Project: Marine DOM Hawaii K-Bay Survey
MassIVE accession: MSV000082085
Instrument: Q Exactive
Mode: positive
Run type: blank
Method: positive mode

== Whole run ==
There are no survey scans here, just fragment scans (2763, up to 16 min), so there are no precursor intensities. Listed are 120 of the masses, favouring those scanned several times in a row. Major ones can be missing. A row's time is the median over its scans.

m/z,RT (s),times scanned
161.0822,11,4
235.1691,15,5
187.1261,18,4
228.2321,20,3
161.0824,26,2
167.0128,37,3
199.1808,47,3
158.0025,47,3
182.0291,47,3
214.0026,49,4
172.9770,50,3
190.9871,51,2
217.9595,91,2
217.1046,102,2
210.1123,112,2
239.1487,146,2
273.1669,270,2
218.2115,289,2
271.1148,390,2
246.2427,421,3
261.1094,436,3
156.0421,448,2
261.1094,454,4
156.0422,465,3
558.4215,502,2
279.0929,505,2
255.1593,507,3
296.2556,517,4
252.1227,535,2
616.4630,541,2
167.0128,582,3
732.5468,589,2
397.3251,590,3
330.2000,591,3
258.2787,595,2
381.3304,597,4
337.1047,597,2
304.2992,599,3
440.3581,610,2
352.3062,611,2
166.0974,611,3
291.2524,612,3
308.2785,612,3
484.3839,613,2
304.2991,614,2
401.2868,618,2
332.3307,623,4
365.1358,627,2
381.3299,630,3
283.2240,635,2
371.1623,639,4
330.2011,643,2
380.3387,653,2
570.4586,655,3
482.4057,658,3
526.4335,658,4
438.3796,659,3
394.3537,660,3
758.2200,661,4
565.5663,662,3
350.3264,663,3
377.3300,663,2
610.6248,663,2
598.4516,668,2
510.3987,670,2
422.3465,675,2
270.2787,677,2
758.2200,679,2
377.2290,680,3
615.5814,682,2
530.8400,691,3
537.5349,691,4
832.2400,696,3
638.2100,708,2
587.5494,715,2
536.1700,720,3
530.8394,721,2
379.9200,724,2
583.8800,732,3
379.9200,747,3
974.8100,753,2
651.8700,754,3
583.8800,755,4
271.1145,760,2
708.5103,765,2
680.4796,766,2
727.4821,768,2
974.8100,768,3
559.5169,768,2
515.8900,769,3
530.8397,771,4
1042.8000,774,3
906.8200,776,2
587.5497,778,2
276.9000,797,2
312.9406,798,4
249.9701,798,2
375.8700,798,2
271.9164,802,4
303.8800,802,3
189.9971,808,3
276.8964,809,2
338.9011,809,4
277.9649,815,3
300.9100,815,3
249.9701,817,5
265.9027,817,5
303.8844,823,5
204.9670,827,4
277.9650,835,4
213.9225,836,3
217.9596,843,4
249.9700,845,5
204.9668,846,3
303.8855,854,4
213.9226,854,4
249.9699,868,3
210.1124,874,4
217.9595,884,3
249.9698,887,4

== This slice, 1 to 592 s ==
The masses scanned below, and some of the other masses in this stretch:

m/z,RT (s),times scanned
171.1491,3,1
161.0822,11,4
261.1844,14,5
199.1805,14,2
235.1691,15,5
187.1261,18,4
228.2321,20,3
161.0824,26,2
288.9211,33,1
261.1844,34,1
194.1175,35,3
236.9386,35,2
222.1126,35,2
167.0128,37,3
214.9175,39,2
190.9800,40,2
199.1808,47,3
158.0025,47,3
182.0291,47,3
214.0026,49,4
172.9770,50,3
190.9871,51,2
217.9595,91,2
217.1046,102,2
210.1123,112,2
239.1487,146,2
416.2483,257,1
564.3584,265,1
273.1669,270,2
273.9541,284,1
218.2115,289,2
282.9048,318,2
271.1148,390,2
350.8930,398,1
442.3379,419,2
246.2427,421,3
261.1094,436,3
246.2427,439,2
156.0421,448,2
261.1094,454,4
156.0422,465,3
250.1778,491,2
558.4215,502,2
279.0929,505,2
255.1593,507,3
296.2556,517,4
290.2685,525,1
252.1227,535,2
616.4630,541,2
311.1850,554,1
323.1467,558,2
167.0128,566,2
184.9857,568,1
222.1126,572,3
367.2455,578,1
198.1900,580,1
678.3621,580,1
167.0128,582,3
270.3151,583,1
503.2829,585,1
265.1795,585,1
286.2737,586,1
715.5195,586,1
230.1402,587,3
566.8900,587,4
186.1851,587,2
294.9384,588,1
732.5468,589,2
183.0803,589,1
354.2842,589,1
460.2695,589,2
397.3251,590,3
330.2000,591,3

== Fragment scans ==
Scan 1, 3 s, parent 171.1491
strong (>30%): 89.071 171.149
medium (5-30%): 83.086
C9H19N2O+; most likely C9H18N2O as [M+H]+. No structure assigned. (p = 0.88).
Structure candidates for C9H18N2O [M+H]+, most likely first:
  3-Cyclohexyl-1,1-dimethylurea, CN(C)C(=O)NC1CCCCC1 24%
  1-Cyclohexyl-3-ethylurea, CCNC(=O)NC1CCCCC1 5%
  none of these 71%
Fragment ions:
  83.086 C6H11+
  89.071 C3H9N2O+
  171.149 precursor

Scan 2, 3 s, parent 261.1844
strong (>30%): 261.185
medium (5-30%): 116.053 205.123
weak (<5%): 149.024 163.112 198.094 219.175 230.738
C17H25O2+; most likely C17H24O2 as [M+H]+. No structure assigned. This scan alone may not settle the call. (p = 0.73).
Fragment ions:
  163.112 C11H15O+
  205.123 C13H17O2+
  219.175 C15H23O+
  261.185 precursor

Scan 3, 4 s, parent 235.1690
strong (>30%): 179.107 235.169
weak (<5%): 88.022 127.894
C15H23O2+; most likely C15H22O2 as [M+H]+. No structure assigned. (p = 0.88).
Fragment ions:
  179.107 C11H15O2+
  235.169 precursor

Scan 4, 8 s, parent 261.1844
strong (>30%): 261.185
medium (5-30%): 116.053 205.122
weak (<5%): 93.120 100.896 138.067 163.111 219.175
Best ion formula, uncertain: C17H25O2+. (p = 0.72).
Fragment ions:
  138.067 C8H10O2+•
  163.111 C11H15O+
  205.122 C13H17O2+
  219.175 C15H23O+
  261.185 precursor

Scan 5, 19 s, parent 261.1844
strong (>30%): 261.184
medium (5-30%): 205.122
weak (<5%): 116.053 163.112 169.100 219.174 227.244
Best ion formula, uncertain: C17H25O2+. (p = 0.81).
Structure candidates for C17H24O2 [M+H]+, most likely first:
  [4-(2,2,5-trimethylhex-4-en-3-yl)phenyl] acetate, CC(=O)Oc1ccc(C(C=C(C)C)C(C)(C)C)cc1 11%
  none of these 89%
Fragment ions:
  163.112 C11H15O+
  205.122 C13H17O2+
  219.174 C15H23O+
  261.184 precursor

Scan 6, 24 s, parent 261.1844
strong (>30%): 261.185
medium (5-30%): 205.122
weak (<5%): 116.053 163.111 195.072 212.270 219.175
Best ion formula, uncertain: C17H25O2+. (p = 0.75).
Structure candidates for C17H24O2 [M+H]+, most likely first:
  (6-tert-butyl-1,1-dimethyl-2,3-dihydroinden-4-yl) acetate, CC(=O)Oc1cc(C(C)(C)C)cc2c1CCC2(C)C 11%
  none of these 89%
Fragment ions:
  163.111 C11H15O+
  205.122 C13H17O2+
  219.175 C15H23O+
  261.185 precursor

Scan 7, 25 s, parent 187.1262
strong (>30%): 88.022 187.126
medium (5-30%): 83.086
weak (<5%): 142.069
Likely 3-cyclohexyl-1,1-dimethylthiourea, CN(C)C(=S)NC1CCCCC1 (C9H18N2S, [M+H]+). (p = 0.75).
Structure candidates for C9H18N2S [M+H]+, most likely first:
  3-cyclohexyl-1,1-dimethylthiourea, CN(C)C(=S)NC1CCCCC1 75%
  none of these 25%
Fragment ions:
  83.086 C6H11+
  88.022 C3H6NS+
  142.069 C7H12NS+
  187.126 precursor

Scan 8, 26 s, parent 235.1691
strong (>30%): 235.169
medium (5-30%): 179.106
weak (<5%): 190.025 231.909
C15H23O2+; most likely C15H22O2 as [M+H]+. No structure assigned. (p = 0.87).
Fragment ions:
  179.106 C11H15O2+
  235.169 precursor

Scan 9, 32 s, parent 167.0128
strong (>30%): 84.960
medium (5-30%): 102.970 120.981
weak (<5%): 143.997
Likely inorganic or metal-containing ion. (p = 0.80)

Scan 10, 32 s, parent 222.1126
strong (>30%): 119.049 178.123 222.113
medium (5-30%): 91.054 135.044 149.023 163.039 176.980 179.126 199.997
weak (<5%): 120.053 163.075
Best ion formula, uncertain: C12H16NO3+. (p = 0.69).
Fragment ions:
  91.054 C7H7+
  119.049 C8H7O+
  135.044 C8H7O2+
  149.023 C8H5O3+
  163.039 C9H7O3+
  163.075 C10H11O2+
  178.123 C11H16NO+
  222.113 precursor

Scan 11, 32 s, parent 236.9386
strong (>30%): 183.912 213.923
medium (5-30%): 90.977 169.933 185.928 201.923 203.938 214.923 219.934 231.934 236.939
Likely inorganic or metal-containing ion. (p = 0.80)

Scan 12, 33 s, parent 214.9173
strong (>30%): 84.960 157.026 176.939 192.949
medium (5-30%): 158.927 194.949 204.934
Likely inorganic or metal-containing ion. (p = 0.80)

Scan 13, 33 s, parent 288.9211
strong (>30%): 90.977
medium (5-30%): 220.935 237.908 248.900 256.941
Likely inorganic or metal-containing ion. (p = 0.80)

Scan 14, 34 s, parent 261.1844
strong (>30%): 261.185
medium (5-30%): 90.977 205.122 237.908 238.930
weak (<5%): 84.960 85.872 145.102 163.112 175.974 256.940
Likely inorganic or metal-containing ion. (p = 0.80)

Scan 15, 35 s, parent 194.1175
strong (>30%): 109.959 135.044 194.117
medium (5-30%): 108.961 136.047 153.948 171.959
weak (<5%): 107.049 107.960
Best ion formula, uncertain: C11H16NO2+.

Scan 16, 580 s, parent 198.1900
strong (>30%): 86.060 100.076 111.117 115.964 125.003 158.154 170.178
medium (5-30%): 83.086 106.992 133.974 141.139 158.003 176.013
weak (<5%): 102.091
Unassigned.

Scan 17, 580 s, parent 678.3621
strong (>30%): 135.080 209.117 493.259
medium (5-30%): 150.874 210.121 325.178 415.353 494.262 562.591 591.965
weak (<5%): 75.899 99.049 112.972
[M+NH4]+ of C39H48O9; best candidate, uncertain: CC(C)(c1ccc(OCC(O)CO)cc1)c1ccc(OCC(O)COc2ccc(C(C)(C)c3ccc(OCC(O)CO)cc3)cc2)cc1. (p = 0.54).
Structure candidates for C39H48O9 [M+NH4]+, most likely first:
  CC(C)(c1ccc(OCC(O)CO)cc1)c1ccc(OCC(O)COc2ccc(C(C)(C)c3ccc(OCC(O)CO)cc3)cc2)cc1 54%
  COC(O)COc1ccc(C(C)(C)c2ccc(OCC(O)COc3ccc(C(C)(C)c4ccc(OCC(O)OC)cc4)cc3)cc2)cc1 9%
  none of these 37%
Fragment ions:
  135.080 C9H11O+
  209.117 C12H17O3+
  325.178 C21H25O3+
  493.259 C30H37O6+

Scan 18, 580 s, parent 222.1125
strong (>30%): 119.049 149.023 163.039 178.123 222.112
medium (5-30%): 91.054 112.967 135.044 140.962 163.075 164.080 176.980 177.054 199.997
Best ion formula, uncertain: C12H16NO3+. (p = 0.69).
Fragment ions:
  91.054 C7H7+
  119.049 C8H7O+
  135.044 C8H7O2+
  149.023 C8H5O3+
  163.039 C9H7O3+
  163.075 C10H11O2+
  177.054 C10H9O3+
  178.123 C11H16NO+
  222.112 precursor

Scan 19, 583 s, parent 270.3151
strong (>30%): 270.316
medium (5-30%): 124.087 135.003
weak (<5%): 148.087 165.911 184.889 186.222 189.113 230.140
Composition C18H40N+; not identified further. This scan alone may not settle the call.

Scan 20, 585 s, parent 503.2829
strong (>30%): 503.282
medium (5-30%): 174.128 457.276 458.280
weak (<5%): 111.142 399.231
Best ion formula, uncertain: C23H44NaO10+. This ion alone may not settle the call. (p = 0.78).
Fragment ions:
  457.276 C22H42NaO8+
  503.282 precursor

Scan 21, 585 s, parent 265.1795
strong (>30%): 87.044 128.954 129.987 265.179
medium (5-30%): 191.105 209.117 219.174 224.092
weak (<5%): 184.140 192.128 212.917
Composition C16H25O3+; not identified further. This scan alone may not settle the call.

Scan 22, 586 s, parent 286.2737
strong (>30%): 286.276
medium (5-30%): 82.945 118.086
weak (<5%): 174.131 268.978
C17H36NO2+; most likely C17H35NO2 as [M+H]+. No structure assigned. (p = 0.76).
Structure candidates, most likely first:
  DDAIP, CCCCCCCCCCCCOC(=O)C(C)N(C)C as [M+H]+ 16%
  (2-dodecoxy-2-oxoethyl)-trimethylazanium, CCCCCCCCCCCCOC(=O)C[N+](C)(C)C as [M]+ 5%
  none of these 79%
Fragment ions:
  118.086 C5H12NO2+
  286.276 precursor

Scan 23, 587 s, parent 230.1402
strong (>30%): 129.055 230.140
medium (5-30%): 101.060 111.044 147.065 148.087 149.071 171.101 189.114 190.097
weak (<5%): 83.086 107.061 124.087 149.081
Best ion formula, uncertain: C11H20NO4+. (p = 0.75).
Fragment ions:
  83.086 C6H11+
  101.060 C5H9O2+
  111.044 C6H7O2+
  129.055 C6H9O3+
  147.065 C6H11O4+
  149.081 C6H13O4+
  171.101 C9H15O3+
  189.114 C9H17O4+
  230.140 precursor

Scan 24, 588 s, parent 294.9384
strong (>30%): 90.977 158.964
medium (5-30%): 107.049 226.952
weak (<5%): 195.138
Likely salt cluster ion. (p = 0.80)

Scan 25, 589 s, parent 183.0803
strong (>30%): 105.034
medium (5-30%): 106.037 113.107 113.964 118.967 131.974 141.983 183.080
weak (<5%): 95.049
C13H11O+; most likely C13H10O as [M+H]+. No structure assigned. This scan alone may not settle the call. (p = 0.90).
Structure candidates for C13H10O [M+H]+, most likely first:
  Benzophenone, O=C(c1ccccc1)c1ccccc1 35%
  none of these 65%
Fragment ions:
  95.049 C6H7O+
  105.034 C7H5O+
  183.080 precursor

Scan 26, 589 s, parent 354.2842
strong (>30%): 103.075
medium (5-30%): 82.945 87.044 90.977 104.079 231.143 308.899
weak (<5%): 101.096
C17H40NO6+; most likely C17H36O6 as [M+NH4]+. No structure assigned. (p = 0.82).
Structure candidates for C17H36O6 [M+NH4]+, most likely first:
  CCCCCCOCCOCCOCCOCCOCCOC 15%
  none of these 85%
Fragment ions:
  87.044 C4H7O2+
  101.096 C6H13O+
  103.075 C5H11O2+

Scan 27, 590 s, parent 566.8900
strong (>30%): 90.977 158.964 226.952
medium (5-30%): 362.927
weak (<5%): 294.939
Likely salt cluster ion. (p = 0.80)

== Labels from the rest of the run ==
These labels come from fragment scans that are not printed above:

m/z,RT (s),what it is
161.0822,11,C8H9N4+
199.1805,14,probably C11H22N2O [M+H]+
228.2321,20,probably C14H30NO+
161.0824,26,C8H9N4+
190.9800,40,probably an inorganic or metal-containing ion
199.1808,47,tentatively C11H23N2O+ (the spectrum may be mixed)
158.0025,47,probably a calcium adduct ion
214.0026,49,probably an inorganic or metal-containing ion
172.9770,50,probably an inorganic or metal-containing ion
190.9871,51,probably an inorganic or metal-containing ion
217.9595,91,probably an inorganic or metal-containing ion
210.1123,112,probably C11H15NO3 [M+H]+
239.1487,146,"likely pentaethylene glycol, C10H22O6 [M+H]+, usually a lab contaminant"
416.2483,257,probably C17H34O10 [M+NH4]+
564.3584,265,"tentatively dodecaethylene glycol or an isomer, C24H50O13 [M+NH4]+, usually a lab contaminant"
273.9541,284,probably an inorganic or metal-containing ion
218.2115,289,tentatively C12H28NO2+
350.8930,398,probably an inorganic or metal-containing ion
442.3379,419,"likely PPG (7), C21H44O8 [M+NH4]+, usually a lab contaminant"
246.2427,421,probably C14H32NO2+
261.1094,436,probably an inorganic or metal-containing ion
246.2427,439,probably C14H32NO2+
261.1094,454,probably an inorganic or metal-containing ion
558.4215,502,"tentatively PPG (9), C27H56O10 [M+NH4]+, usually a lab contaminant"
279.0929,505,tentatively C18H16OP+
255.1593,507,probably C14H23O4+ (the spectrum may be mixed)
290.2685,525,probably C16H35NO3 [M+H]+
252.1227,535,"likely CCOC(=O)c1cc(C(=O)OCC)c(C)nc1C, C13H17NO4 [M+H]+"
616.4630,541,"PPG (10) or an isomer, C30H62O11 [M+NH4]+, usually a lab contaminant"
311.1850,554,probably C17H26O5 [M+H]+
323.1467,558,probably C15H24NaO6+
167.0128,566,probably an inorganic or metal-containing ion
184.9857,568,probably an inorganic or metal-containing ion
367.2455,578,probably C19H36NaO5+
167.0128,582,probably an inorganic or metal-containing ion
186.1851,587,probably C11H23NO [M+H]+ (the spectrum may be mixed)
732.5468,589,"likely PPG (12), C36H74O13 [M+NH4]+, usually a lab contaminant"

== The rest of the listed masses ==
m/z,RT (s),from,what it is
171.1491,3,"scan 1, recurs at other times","probably C9H18N2O [M+H]+ (perhaps background, or a peak's tail)"
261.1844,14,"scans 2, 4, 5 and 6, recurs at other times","probably C17H24O2 [M+H]+ (perhaps background, or a peak's tail)"
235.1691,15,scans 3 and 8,probably C15H22O2 [M+H]+
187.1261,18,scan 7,"likely 3-cyclohexyl-1,1-dimethylthiourea, C9H18N2S [M+H]+"
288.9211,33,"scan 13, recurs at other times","probably an inorganic or metal-containing ion (perhaps background, or a peak's tail)"
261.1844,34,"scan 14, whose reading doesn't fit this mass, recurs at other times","not assigned (perhaps background, or a peak's tail)"
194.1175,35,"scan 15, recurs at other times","tentatively C11H16NO2+ (perhaps background, or a peak's tail)"
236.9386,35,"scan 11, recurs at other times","probably an inorganic or metal-containing ion (perhaps background, or a peak's tail)"
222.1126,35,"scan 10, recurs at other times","tentatively C12H16NO3+ (perhaps background, or a peak's tail)"
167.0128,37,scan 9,probably an inorganic or metal-containing ion
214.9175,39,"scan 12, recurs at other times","probably an inorganic or metal-containing ion (perhaps background, or a peak's tail)"
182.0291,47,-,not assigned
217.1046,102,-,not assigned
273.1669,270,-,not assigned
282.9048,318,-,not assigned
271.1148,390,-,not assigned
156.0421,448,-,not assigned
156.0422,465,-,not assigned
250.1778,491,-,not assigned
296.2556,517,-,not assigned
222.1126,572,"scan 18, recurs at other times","tentatively C12H16NO3+ (perhaps background, or a peak's tail)"
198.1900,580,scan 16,not assigned
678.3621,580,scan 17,"tentatively CC(C)(c1ccc(OCC(O)CO)cc1)c1ccc(OCC(O)COc2ccc(C(C)(C)c3ccc(OCC(O)CO)cc3)cc2)cc1, C39H48O9 [M+NH4]+, usually a lab contaminant"
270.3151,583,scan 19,probably C18H40N+
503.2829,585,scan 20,tentatively C23H44NaO10+
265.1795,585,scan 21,probably C16H25O3+
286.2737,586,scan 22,probably C17H35NO2 [M+H]+
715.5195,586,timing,"probably [M+H]+ of the molecule that gives 732.5468 (likely PPG (12)), usually a lab contaminant"
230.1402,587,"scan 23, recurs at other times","tentatively C11H20NO4+ (perhaps background, or a peak's tail)"
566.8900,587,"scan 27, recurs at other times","probably a salt cluster ion (perhaps background, or a peak's tail)"
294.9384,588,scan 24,probably a salt cluster ion
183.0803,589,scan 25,probably C13H10O [M+H]+
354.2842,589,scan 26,probably C17H36O6 [M+NH4]+
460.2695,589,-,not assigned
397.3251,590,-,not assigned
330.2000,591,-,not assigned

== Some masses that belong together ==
- At 589 s, 2 masses probably come from one molecule, likely PPG (12) (C36H74O13), usually a lab contaminant: 732.5468 [M+NH4]+ and 715.5195 [M+H]+.